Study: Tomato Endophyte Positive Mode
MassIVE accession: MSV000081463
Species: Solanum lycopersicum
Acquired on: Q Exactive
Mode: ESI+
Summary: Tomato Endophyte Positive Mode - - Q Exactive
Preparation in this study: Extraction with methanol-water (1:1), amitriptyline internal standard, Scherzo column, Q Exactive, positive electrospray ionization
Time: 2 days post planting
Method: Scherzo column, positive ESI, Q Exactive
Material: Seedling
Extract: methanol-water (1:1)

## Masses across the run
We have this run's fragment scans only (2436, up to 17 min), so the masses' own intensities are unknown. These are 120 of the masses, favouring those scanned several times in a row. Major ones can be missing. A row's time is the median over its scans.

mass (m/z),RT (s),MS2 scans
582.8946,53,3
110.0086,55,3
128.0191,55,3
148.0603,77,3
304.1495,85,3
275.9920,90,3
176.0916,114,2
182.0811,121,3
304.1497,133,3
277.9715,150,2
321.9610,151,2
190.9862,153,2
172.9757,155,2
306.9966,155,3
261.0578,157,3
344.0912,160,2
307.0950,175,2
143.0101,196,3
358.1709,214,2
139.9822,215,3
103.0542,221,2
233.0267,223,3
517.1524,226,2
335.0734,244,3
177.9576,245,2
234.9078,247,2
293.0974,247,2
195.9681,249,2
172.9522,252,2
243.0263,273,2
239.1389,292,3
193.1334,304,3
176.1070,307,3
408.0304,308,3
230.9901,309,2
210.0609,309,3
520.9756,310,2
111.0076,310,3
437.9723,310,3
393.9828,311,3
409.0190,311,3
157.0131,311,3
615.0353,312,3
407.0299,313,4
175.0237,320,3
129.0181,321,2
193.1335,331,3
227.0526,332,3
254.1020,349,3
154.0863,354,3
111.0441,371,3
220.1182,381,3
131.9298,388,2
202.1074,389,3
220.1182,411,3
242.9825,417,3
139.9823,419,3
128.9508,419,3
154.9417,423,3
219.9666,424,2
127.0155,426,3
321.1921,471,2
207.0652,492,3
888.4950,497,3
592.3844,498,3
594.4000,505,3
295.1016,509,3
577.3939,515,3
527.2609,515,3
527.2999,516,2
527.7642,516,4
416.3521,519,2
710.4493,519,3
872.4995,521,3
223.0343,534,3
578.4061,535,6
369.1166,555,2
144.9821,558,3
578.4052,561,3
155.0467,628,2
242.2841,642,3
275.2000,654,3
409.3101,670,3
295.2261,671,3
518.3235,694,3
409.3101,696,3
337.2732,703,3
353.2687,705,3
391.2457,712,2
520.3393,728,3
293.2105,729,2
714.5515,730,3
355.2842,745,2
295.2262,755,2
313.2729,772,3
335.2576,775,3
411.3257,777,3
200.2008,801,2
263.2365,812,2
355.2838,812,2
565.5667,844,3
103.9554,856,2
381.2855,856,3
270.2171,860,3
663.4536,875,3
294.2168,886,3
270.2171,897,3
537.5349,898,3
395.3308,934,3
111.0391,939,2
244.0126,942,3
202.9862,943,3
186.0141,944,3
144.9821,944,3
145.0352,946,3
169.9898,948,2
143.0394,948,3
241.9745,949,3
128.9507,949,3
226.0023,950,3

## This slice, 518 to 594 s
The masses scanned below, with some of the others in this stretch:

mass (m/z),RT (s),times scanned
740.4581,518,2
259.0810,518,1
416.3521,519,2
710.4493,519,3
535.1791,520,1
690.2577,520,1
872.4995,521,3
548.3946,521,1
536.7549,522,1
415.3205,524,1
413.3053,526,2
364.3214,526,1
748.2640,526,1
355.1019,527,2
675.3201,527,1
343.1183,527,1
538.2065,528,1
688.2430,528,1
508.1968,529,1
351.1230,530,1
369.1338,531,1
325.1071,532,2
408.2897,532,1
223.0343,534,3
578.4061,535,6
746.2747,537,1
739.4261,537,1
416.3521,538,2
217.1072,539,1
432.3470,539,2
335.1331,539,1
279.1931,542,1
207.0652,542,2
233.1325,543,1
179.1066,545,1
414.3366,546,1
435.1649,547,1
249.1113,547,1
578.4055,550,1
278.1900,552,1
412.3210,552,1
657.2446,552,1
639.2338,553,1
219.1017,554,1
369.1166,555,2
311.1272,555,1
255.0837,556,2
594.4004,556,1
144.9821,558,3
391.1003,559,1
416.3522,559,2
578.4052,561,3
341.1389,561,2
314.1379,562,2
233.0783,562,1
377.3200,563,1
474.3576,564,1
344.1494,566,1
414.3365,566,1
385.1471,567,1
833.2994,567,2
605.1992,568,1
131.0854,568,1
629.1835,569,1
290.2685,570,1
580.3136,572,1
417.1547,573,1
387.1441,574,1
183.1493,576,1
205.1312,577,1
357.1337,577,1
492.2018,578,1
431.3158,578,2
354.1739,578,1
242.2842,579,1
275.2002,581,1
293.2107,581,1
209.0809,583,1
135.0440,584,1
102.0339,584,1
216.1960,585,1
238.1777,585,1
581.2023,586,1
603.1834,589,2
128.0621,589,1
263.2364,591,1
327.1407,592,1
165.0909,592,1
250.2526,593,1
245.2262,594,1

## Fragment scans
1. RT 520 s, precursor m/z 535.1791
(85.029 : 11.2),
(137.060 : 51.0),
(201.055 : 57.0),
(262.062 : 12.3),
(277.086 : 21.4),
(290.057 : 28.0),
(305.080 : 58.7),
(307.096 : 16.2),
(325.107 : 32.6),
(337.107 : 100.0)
Likely formula C26H30O12 ([M+H]+, ion C26H31O12+). Likely class: 2-arylbenzofuran flavonoids.
Fragment ions: 85.029 = C4H5O2+; 137.060 = C8H9O2+; 201.055 = C12H9O3+; 262.062 = C17H10O3+•; 277.086 = C18H13O3+; 290.057 = C18H10O4+•; 307.096 = C19H15O4+; 325.107 = C19H17O5+; 337.107 = C20H17O5+
Structure candidates for C26H30O12 [M+H]+, most likely first: COc1cc(C2Oc3c(OC)cc(C=CC(=O)OC4OC(CO)C(O)C(O)C4O)cc3C2CO)ccc1O (in silico) (0.07); Aegineoside, COc1cc(C2Oc3c(OC)cc(C=CC(=O)O)cc3C2CO)ccc1OC1OC(CO)C(O)C(O)C1O (0.05); something else (0.88)

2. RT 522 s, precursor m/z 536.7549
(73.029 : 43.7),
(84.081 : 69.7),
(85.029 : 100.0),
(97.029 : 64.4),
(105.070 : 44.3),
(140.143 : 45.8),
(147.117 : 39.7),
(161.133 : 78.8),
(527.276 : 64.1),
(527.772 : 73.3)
Small ions: 161.133 C12H17+, 147.117 C11H15+, 140.143 C9H18N+, 105.070 C8H9+, 97.029 C5H5O2+, 85.029 C4H5O2+, 84.081 C5H10N+, 73.029 C3H5O2+. Commonly read as 84.081 (lysine or pipecolate immonium), though other structures fit.

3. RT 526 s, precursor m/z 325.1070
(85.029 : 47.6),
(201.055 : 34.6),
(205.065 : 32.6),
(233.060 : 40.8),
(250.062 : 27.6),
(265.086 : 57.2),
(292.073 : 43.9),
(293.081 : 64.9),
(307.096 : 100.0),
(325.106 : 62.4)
Ion formula C19H17O5+; adduct and structure open.
Fragment ions: 85.029 = C4H5O2+; 201.055 = C12H9O3+; 205.065 = C15H9O+; 233.060 = C16H9O2+; 250.062 = C16H10O3+•; 265.086 = C17H13O3+; 292.073 = C18H12O4+•; 293.081 = C18H13O4+; 307.096 = C19H15O4+; 325.106 = precursor

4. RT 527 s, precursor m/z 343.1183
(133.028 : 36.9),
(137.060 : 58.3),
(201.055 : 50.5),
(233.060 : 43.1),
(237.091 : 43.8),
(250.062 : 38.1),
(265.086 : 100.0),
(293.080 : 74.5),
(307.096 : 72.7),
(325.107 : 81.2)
Ion formula C19H19O6+; adduct and structure open.
Fragment ions: 133.028 = C8H5O2+; 137.060 = C8H9O2+; 201.055 = C12H9O3+; 233.060 = C16H9O2+; 237.091 = C16H13O2+; 250.062 = C16H10O3+•; 265.086 = C17H13O3+; 293.080 = C18H13O4+; 307.096 = C19H15O4+; 325.107 = C19H17O5+

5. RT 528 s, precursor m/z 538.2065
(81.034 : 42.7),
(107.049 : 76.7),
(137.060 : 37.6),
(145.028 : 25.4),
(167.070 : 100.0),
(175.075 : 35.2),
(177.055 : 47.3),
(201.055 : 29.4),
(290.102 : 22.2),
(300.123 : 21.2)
Likely formula C29H31NO9 ([M+H]+, ion C29H32NO9+).
Fragment ions: 81.034 = C5H5O+; 107.049 = C7H7O+; 137.060 = C8H9O2+; 145.028 = C9H5O2+; 167.070 = C9H11O3+; 175.075 = C11H11O2+; 177.055 = C10H9O3+; 201.055 = C12H9O3+; 290.102 = C15H16NO5+; 300.123 = C17H18NO4+

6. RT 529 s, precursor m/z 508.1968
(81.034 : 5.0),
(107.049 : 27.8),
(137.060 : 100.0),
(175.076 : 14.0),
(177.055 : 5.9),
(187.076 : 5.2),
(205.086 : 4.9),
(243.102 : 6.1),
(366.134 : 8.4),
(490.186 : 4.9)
Ion formula C28H30NO8+; adduct and structure open.
Fragment ions: 81.034 = C5H5O+; 107.049 = C7H7O+; 137.060 = C8H9O2+; 175.076 = C11H11O2+; 177.055 = C10H9O3+; 187.076 = C12H11O2+; 205.086 = C12H13O3+; 243.102 = C15H15O3+; 366.134 = C21H20NO5+; 490.186 = C28H28NO7+

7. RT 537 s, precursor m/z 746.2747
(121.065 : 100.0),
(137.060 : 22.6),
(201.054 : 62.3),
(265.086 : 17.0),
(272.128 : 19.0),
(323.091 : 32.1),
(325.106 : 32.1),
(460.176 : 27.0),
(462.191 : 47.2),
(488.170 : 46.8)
Likely formula C39H43N3O10S ([M+H]+, ion C39H44N3O10S+).
Fragment ions: 121.065 = C8H9O+; 137.060 = C8H9O2+
Structure candidates for C39H43N3O10S [M+H]+, most likely first: COc1cc(C(SCC(N)C(=O)O)C2C(=O)N(CCc3ccc(O)cc3)C(c3ccc(O)c(OC)c3)C2C(=O)NCCc2ccc(O)cc2)ccc1O (in silico) (0.07); COc1cc(C=C(C(=O)NCCc2ccc(O)cc2)C(C(=O)NCCc2ccc(O)cc2)C(SCC(N)C(=O)O)c2ccc(O)c(OC)c2)ccc1O (in silico) (0.05); something else (0.88)

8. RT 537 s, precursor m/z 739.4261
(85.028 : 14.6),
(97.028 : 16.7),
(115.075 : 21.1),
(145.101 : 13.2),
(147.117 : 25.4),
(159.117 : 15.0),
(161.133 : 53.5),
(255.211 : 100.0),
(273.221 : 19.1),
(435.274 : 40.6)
Ion formula C39H63O13+; adduct and structure open.
Fragment ions: 85.028 = C4H5O2+; 97.028 = C5H5O2+; 115.075 = C6H11O2+; 145.101 = C11H13+; 147.117 = C11H15+; 159.117 = C12H15+; 161.133 = C12H17+; 255.211 = C19H27+; 273.221 = C19H29O+; 435.274 = C25H39O6+

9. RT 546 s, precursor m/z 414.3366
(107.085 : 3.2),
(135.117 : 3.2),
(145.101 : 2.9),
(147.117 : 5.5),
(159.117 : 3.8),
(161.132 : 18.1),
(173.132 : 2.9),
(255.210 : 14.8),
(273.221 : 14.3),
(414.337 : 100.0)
Ion formula C27H44NO2+; adduct and structure open.
Fragment ions: 107.085 = C8H11+; 135.117 = C10H15+; 145.101 = C11H13+; 147.117 = C11H15+; 159.117 = C12H15+; 161.132 = C12H17+; 173.132 = C13H17+; 255.210 = C19H27+; 273.221 = C19H29O+; 414.337 = precursor

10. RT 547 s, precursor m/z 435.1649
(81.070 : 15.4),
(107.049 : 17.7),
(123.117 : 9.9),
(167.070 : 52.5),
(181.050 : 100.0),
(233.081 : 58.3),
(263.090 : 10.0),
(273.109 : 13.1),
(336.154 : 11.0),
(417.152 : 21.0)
Ion formula C22H27O9+; adduct and structure open. Likely class: Furanoid lignans.
Fragment ions: 81.070 = C6H9+; 107.049 = C7H7O+; 123.117 = C9H15+; 167.070 = C9H11O3+; 181.050 = C9H9O4+; 233.081 = C13H13O4+; 263.090 = C14H15O5+; 417.152 = C22H25O8+

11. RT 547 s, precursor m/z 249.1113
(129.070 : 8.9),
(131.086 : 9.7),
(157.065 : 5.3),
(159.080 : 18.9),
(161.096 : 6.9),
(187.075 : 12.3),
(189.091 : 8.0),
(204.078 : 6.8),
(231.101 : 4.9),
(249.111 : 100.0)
Ion formula C14H17O4+; adduct and structure open.
Fragment ions: 129.070 = C10H9+; 131.086 = C10H11+; 157.065 = C11H9O+; 159.080 = C11H11O+; 161.096 = C11H13O+; 187.075 = C12H11O2+; 189.091 = C12H13O2+; 204.078 = C12H12O3+•; 231.101 = C14H15O3+; 249.111 = precursor

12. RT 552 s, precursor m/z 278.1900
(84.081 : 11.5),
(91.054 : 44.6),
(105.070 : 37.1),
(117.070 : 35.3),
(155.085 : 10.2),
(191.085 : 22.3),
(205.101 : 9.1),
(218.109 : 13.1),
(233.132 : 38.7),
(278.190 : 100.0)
Amitriptyline, C20H23N, [M+H]+, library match (level 2). SMILES CN(C)CCC=C1c2ccccc2CCc2ccccc21.
Fragment ions: 84.081 = C5H10N+; 91.054 = C7H7+ benzyl/tropylium; 105.070 = C8H9+; 117.070 = C9H9+; 155.085 = C12H11+; 191.085 = C15H11+; 205.101 = C16H13+ (piece *C=C1c2ccccc2CCc2ccccc21); 218.109 = C17H14+•; 233.132 = C18H17+; 278.190 = precursor

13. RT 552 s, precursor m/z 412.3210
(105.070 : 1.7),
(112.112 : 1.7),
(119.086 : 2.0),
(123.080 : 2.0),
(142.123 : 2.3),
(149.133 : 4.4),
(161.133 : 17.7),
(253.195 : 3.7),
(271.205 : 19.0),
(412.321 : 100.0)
Ion formula C27H42NO2+; adduct and structure open. Likely class: Steroids and steroid derivatives.
Fragment ions: 105.070 = C8H9+; 112.112 = C7H14N+; 119.086 = C9H11+; 123.080 = C8H11O+; 142.123 = C8H16NO+; 149.133 = C11H17+; 161.133 = C12H17+; 253.195 = C19H25+; 271.205 = C19H27O+; 412.321 = precursor

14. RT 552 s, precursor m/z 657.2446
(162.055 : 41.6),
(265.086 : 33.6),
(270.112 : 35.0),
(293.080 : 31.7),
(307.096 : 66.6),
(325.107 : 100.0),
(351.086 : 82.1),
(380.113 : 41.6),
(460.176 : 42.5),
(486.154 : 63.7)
Likely formula C36H36N2O10 ([M+H]+, ion C36H37N2O10+).
Fragment ions: 162.055 = C9H8NO2+; 265.086 = C17H13O3+; 270.112 = C16H16NO3+; 293.080 = C18H13O4+; 307.096 = C19H15O4+; 325.107 = C19H17O5+; 351.086 = C20H15O6+; 380.113 = C21H18NO6+; 460.176 = C27H26NO6+; 486.154 = C28H24NO7+
Structure candidates for C36H36N2O10 [M+H]+, most likely first: COc1cc(C2Oc3c(OC)cc(C=CC(=O)NCC(O)c4ccc(O)cc4)cc3C2C(=O)NCC(O)c2ccc(O)cc2)ccc1O (in silico) (0.17); something else (0.83)

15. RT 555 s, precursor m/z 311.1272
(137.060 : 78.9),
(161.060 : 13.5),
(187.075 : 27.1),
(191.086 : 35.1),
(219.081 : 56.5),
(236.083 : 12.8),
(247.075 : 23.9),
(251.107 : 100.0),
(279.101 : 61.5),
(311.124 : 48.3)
Ion formula C19H19O4+; adduct and structure open.
Fragment ions: 137.060 = C8H9O2+; 161.060 = C10H9O2+; 187.075 = C12H11O2+; 191.086 = C15H11+; 219.081 = C16H11O+; 236.083 = C16H12O2+•; 247.075 = C17H11O2+; 251.107 = C17H15O2+; 279.101 = C18H15O3+; 311.124 = precursor

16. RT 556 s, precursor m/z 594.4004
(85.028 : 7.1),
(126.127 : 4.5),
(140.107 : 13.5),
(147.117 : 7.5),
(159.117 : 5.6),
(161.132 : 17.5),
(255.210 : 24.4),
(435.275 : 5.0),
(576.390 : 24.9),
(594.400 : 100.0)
Likely formula C33H55NO8 ([M+H]+, ion C33H56NO8+). Likely class: Steroids and steroid derivatives.
Fragment ions: 85.028 = C4H5O2+; 126.127 = C8H16N+; 140.107 = C8H14NO+; 147.117 = C11H15+; 159.117 = C12H15+; 161.132 = C12H17+; 255.210 = C19H27+; 435.275 = C25H39O6+; 576.390 = C33H54NO7+; 594.400 = precursor
Structure candidates for C33H55NO8 [M+H]+, most likely first: CC1CNC2(OC3CC4C5CCC6CC(OC7OC(CO)C(O)C(O)C7O)CCC6(C)C5CCC4(C)C3C2C)C(O)C1 (in silico) (0.12); something else (0.88)

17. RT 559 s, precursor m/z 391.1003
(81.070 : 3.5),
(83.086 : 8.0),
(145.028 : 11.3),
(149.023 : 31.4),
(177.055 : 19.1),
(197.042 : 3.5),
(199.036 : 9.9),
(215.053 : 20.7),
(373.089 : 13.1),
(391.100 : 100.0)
Level 3: C17H20O9 | [M+Na]+ | 3-O-Feruloylquinic acid or isomer | C(=Cc1ccc(O)c(OC)c1)C(=O)OC1CC(O)(C(=O)O)CC(O)C1O.
Fragment ions: 81.070 = C6H9+; 83.086 = C6H11+; 145.028 = C9H5O2+; 149.023 = C8H5O3+; 177.055 = C10H9O3+; 197.042 = C7H10NaO5+; 199.036 = C10H8NaO3+; 215.053 = C7H12NaO6+; 373.089 = C17H18NaO8+; 391.100 = precursor

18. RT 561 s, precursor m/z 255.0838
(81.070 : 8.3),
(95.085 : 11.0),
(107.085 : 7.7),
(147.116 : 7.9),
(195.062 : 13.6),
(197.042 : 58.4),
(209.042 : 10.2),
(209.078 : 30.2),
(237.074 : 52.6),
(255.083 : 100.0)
Likely formula C10H16O6 ([M+Na]+, ion C10H16NaO6+).
Fragment ions: 81.070 = C6H9+; 95.085 = C7H11+; 107.085 = C8H11+; 195.062 = C8H12NaO4+; 197.042 = C7H10NaO5+; 209.042 = C8H10NaO5+; 209.078 = C9H14NaO4+; 237.074 = C10H14NaO5+; 255.083 = precursor

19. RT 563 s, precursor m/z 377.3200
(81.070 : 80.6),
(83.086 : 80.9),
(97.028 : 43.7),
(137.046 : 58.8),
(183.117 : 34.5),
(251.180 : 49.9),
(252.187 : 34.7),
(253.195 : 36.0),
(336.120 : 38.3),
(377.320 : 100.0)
Ion formula C28H41+; adduct and structure open. Likely class: Steroids and steroid derivatives.
Fragment ions: 81.070 = C6H9+; 83.086 = C6H11+; 183.117 = C14H15+; 251.180 = C19H23+; 252.187 = C19H24+•; 253.195 = C19H25+; 377.320 = precursor
Structure candidates, most likely first: CC(C)C(C)C=CC(C)C1CCC2C3=CC=C4C=CCCC4(C)C3=CCC21C as [M+H]+ (0.10); 1alpha-hydroxyvitamin D2, C=C1C(=CC=C2CCCC3(C)C2CCC3C(C)C=CC(C)C(C)C)CC(O)CC1O as [M+H-2H2O]+ (0.03); something else (0.87)

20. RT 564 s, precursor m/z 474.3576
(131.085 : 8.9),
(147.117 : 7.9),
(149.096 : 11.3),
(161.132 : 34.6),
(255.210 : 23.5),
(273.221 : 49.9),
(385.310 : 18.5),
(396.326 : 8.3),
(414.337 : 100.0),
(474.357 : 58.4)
Ion formula C29H48NO4+; adduct and structure open. Likely class: Steroids and steroid derivatives.
Fragment ions: 131.085 = C10H11+; 147.117 = C11H15+; 149.096 = C10H13O+; 161.132 = C12H17+; 255.210 = C19H27+; 273.221 = C19H29O+; 385.310 = C26H41O2+; 396.326 = C27H42NO+; 414.337 = C27H44NO2+; 474.357 = precursor

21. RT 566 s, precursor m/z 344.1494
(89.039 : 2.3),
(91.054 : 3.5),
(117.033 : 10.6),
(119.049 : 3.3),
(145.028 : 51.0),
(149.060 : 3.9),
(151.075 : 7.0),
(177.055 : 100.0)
Putatively n-feruloyl-3-methoxytyramine (C19H21NO5, [M+H]+): C(CN=C(O)C=Cc1ccc(O)c(OC)c1)c1ccc(O)c(OC)c1.
Fragment ions: 117.033 = C8H5O+; 119.049 = C8H7O+; 145.028 = C9H5O2+; 149.060 = C9H9O2+; 151.075 = C9H11O2+; 177.055 = C10H9O3+

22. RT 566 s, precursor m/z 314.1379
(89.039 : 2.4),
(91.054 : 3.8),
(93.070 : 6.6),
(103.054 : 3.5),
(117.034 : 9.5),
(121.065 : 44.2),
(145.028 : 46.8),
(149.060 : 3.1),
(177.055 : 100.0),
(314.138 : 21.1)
[M+H]+ of feruloyltyramine (C18H19NO4); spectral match. COc1cc(C=CC(=O)NCCc2ccc(O)cc2)ccc1O.
Fragment ions: 91.054 = C7H7+ benzyl/tropylium; 93.070 = C7H9+; 103.054 = C8H7+; 117.034 = C8H5O+; 121.065 = C8H9O+ (piece *CCc1ccc(O)cc1); 145.028 = C9H5O2+; 149.060 = C9H9O2+ (piece *C=Cc1ccc(O)c(OC)c1); 177.055 = C10H9O3+ feruloyl acylium; 314.138 = precursor

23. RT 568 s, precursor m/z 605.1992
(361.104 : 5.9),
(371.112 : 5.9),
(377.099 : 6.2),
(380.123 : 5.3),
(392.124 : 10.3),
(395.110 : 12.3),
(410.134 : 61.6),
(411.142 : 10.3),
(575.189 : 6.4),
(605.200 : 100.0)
Likely formula C31H34O11 ([M+Na]+, ion C31H34NaO11+). Likely class: 2-arylbenzofuran flavonoids.
Fragment ions: 361.104 = C20H18NaO5+; 377.099 = C20H18NaO6+; 395.110 = C20H20NaO7+; 575.189 = C30H32NaO10+; 605.200 = precursor
Structure candidates for C31H34O11 [M+Na]+, most likely first: COc1cc(C(=O)C(CO)Oc2c(OC)cc(C3Oc4c(OC)cc(C=CCO)cc4C3CO)cc2OC)ccc1O (in silico) (0.18); something else (0.82)

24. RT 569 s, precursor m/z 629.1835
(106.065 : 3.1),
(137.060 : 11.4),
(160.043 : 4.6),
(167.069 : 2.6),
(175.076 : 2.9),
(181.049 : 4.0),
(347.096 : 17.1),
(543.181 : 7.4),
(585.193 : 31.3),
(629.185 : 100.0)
Tentative composition C29H34NaO14+.
Fragment ions: 137.060 = C8H9O2+; 181.049 = C9H9O4+; 543.181 = C26H32NaO11+; 585.193 = C28H34NaO12+; 629.185 = precursor

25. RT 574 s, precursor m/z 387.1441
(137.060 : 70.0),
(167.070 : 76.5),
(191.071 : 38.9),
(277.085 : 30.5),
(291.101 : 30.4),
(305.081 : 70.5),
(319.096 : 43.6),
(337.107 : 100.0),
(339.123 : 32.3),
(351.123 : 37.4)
Ion formula C21H23O7+; adduct and structure open.
Fragment ions: 137.060 = C8H9O2+; 167.070 = C9H11O3+; 191.071 = C11H11O3+; 277.085 = C18H13O3+; 291.101 = C19H15O3+; 305.081 = C19H13O4+; 319.096 = C20H15O4+; 337.107 = C20H17O5+; 339.123 = C20H19O5+; 351.123 = C21H19O5+

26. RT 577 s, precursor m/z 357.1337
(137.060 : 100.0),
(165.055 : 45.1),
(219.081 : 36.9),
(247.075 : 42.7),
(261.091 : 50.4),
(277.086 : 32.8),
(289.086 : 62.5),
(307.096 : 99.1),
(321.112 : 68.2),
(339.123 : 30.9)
Ion formula C20H21O6+; adduct and structure open.
Fragment ions: 137.060 = C8H9O2+; 165.055 = C9H9O3+; 219.081 = C16H11O+; 247.075 = C17H11O2+; 261.091 = C18H13O2+; 277.086 = C18H13O3+; 289.086 = C19H13O3+; 307.096 = C19H15O4+; 321.112 = C20H17O4+; 339.123 = C20H19O5+

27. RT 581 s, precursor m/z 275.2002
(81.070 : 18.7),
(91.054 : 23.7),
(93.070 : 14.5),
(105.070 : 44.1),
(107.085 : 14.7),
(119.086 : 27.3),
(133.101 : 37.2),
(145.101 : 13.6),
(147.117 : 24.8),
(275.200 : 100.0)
Ion formula C18H27O2+; adduct and structure open.
Fragment ions: 81.070 = C6H9+; 91.054 = C7H7+; 93.070 = C7H9+; 105.070 = C8H9+; 107.085 = C8H11+; 119.086 = C9H11+; 133.101 = C10H13+; 145.101 = C11H13+; 147.117 = C11H15+; 275.200 = precursor

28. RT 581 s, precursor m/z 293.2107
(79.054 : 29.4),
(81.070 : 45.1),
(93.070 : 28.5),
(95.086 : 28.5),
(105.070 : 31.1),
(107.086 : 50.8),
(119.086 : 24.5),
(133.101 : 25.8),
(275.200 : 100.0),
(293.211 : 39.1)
Ion formula C18H29O3+; adduct and structure open. Likely class: Fatty Acyls.
Fragment ions: 79.054 = C6H7+; 81.070 = C6H9+; 93.070 = C7H9+; 95.086 = C7H11+; 105.070 = C8H9+; 107.086 = C8H11+; 119.086 = C9H11+; 133.101 = C10H13+; 275.200 = C18H27O2+; 293.211 = precursor

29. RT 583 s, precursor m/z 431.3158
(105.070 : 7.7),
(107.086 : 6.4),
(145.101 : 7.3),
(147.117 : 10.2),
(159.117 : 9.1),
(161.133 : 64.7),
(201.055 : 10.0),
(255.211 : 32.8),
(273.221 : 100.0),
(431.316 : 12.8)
Ion formula C27H43O4+; adduct and structure open. Likely class: Steroids and steroid derivatives.
Fragment ions: 105.070 = C8H9+; 107.086 = C8H11+; 145.101 = C11H13+; 147.117 = C11H15+; 159.117 = C12H15+; 161.133 = C12H17+; 201.055 = C12H9O3+; 255.211 = C19H27+; 273.221 = C19H29O+; 431.316 = precursor

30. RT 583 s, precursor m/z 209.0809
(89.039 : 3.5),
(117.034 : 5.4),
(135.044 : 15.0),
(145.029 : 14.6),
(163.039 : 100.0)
Ethyl caffeate, C11H12O4, [M+H]+, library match (level 2). SMILES Oc1cc(C=CC(=O)OCC)ccc1O.
Fragment ions: 89.039 = C7H5+; 117.034 = C8H5O+; 135.044 = C8H7O2+ (piece *C=Cc1ccc(O)c(O)c1); 145.029 = C9H5O2+; 163.039 = C9H7O3+ caffeoyl acylium

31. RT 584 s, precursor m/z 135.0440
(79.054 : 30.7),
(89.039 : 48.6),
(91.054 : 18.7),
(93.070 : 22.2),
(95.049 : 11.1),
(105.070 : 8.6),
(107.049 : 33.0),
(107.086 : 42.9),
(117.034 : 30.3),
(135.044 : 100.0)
Ion formula C8H7O2+; adduct and structure open. Possibly formed in the source.
Fragment ions: 79.054 = C6H7+; 89.039 = C7H5+; 91.054 = C7H7+; 107.049 = C7H7O+; 117.034 = C8H5O+; 135.044 = precursor

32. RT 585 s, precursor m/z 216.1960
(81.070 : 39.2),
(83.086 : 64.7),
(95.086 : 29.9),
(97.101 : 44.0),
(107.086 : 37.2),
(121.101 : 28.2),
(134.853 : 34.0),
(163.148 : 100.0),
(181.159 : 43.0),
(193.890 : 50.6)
Likely formula C12H25NO2 ([M+H]+, ion C12H26NO2+).
Fragment ions: 81.070 = C6H9+; 83.086 = C6H11+; 95.086 = C7H11+; 97.101 = C7H13+; 107.086 = C8H11+; 121.101 = C9H13+; 163.148 = C12H19+; 181.159 = C12H21O+
Structure candidates for C12H25NO2 [M+H]+, most likely first: 12-hydroxydodecanamide, NC(=O)CCCCCCCCCCCO (0.16); 12-Aminododecanoic acid, NCCCCCCCCCCCC(=O)O (0.04); something else (0.80)

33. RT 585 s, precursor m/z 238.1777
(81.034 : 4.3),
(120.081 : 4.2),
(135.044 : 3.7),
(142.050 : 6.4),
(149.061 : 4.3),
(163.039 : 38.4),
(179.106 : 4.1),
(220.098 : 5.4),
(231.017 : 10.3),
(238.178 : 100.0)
Appears at about the same time as scan 32, and the two masses fit one molecule, C12H25NO2, as [M+H]+ there and [M+Na]+ here. That would make the ion C12H25NNaO2+.

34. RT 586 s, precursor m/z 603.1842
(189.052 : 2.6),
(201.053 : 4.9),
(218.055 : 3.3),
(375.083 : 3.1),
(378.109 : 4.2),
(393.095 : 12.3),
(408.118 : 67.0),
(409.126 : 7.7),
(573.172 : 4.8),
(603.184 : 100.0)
Likely formula C31H32O11 ([M+Na]+, ion C31H32NaO11+). Likely class: 2-arylbenzofuran flavonoids.
Fragment ions: 201.053 = C10H10NaO3+; 375.083 = C20H16NaO6+; 573.172 = C30H30NaO10+; 603.184 = precursor
Structure candidates for C31H32O11 [M+Na]+, most likely first: COc1cc(C(=O)C(CO)Oc2c(OC)cc(C3Oc4c(OC)cc(C=CC=O)cc4C3CO)cc2OC)ccc1O (in silico) (0.16); something else (0.84)

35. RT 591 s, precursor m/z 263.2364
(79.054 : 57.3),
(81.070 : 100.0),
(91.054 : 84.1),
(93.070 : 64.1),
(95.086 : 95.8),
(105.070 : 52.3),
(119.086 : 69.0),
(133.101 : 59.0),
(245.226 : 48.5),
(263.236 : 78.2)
Ion formula C18H31O+; adduct and structure open.
Fragment ions: 79.054 = C6H7+; 81.070 = C6H9+; 91.054 = C7H7+; 93.070 = C7H9+; 95.086 = C7H11+; 105.070 = C8H9+; 119.086 = C9H11+; 133.101 = C10H13+; 245.226 = C18H29+; 263.236 = precursor

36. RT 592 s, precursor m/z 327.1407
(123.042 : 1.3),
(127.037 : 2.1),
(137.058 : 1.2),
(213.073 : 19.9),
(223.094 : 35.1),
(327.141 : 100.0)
Likely formula C14H24O7 ([M+Na]+, ion C14H24NaO7+).
Fragment ions: 127.037 = C4H8NaO3+; 213.073 = C8H14NaO5+; 223.094 = C10H16NaO4+; 327.141 = precursor
Structure candidates for C14H24O7 [M+Na]+, most likely first: CCOC(=O)CC(C)OC(=O)CC(C)OC(=O)CC(C)O (0.35); something else (0.65)

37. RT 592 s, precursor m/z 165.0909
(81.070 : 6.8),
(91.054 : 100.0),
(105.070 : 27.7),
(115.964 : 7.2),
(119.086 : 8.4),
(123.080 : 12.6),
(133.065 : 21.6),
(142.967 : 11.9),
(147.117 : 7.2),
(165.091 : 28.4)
Ion formula C10H13O2+; adduct and structure open.
Fragment ions: 81.070 = C6H9+; 91.054 = C7H7+; 105.070 = C8H9+; 119.086 = C9H11+; 123.080 = C8H11O+; 133.065 = C9H9O+; 165.091 = precursor

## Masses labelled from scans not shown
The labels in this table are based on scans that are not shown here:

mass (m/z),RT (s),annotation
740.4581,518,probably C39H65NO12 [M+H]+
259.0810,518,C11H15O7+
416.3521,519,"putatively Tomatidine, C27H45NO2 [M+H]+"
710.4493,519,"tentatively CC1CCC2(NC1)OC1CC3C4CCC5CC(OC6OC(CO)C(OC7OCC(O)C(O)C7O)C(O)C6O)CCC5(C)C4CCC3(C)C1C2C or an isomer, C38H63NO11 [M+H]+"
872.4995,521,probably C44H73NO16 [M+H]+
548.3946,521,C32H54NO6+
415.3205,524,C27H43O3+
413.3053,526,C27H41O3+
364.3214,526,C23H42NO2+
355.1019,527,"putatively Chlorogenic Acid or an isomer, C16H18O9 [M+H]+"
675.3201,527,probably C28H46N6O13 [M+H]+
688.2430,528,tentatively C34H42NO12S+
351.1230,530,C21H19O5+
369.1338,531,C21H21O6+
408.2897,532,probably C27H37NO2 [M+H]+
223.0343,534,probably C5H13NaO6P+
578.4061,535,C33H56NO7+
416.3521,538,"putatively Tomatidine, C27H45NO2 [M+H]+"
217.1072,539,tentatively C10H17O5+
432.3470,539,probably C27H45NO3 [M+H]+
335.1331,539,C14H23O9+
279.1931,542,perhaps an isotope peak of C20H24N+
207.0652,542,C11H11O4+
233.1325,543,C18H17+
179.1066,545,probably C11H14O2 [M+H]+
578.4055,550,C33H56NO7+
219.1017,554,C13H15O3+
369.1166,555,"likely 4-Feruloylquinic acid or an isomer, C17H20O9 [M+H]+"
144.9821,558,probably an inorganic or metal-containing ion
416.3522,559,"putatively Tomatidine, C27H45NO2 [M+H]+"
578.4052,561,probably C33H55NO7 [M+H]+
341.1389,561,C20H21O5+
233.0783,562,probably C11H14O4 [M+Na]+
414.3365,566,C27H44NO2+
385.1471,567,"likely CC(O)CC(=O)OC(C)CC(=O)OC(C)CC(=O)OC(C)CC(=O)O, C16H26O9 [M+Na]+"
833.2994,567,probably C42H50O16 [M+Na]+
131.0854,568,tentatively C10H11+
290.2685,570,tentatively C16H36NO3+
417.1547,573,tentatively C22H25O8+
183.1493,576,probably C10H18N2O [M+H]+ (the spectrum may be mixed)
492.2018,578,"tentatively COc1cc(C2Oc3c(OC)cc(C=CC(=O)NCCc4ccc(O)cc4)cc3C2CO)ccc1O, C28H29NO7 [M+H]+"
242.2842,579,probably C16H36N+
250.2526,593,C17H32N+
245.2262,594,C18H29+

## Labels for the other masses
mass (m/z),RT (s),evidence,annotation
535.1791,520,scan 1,probably C26H30O12 [M+H]+
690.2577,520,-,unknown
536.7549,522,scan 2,unknown
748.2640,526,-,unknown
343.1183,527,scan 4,C19H19O6+
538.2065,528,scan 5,probably C29H31NO9 [M+H]+
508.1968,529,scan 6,C28H30NO8+
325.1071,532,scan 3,C19H17O5+
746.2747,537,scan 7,probably C39H43N3O10S [M+H]+
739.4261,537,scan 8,C39H63O13+
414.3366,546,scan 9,C27H44NO2+
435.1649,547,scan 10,C22H27O9+
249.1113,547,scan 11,C14H17O4+
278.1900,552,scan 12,"putatively Amitriptyline, C20H23N [M+H]+"
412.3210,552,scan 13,C27H42NO2+
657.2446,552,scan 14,probably C36H36N2O10 [M+H]+
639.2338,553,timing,probably [M+H-H2O]+ of the molecule that gives 657.2446 (C36H36N2O10)
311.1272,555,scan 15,C19H19O4+
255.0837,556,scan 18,probably C10H16O6 [M+Na]+
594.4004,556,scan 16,probably C33H55NO8 [M+H]+
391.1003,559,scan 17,"tentatively 3-O-Feruloylquinic acid or an isomer, C17H20O9 [M+Na]+"
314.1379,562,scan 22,"putatively feruloyltyramine, C18H19NO4 [M+H]+"
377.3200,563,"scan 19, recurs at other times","C28H41+ (perhaps background, or a peak's tail)"
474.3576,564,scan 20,C29H48NO4+
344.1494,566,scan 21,"putatively n-feruloyl-3-methoxytyramine, C19H21NO5 [M+H]+"
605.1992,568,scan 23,probably C31H34O11 [M+Na]+
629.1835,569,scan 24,tentatively C29H34NaO14+
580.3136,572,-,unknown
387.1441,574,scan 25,C21H23O7+
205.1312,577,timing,probably [M+Na]+ of the molecule that gives 183.1493 (C10H18N2O)
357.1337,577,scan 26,C20H21O6+
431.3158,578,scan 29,C27H43O4+
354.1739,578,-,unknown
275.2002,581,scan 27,C18H27O2+
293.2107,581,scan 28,C18H29O3+
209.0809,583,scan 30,"putatively Ethyl caffeate, C11H12O4 [M+H]+"
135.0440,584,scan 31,C8H7O2+
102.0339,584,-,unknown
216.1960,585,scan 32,probably C12H25NO2 [M+H]+
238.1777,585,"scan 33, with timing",probably [M+Na]+ of the molecule that gives 216.1960 (C12H25NO2)
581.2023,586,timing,probably [M+H]+ of the molecule that gives 603.1834 (C31H32O11)
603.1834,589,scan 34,probably C31H32O11 [M+Na]+
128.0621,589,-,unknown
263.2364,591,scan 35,C18H31O+
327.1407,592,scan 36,probably C14H24O7 [M+Na]+
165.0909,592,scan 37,C10H13O2+

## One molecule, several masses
- At 552 s, 2 masses probably come from one molecule, C36H36N2O10: 657.2446 [M+H]+ and 639.2338 [M+H-H2O]+.
- At 576 s, 2 masses probably come from one molecule, C10H18N2O: 183.1493 [M+H]+ and 205.1312 [M+Na]+.
- At 585 s, 2 masses probably come from one molecule, C12H25NO2: 216.1960 [M+H]+ and 238.1777 [M+Na]+.
- At 589 s, 2 masses probably come from one molecule, C31H32O11: 603.1834 [M+Na]+ and 581.2023 [M+H]+.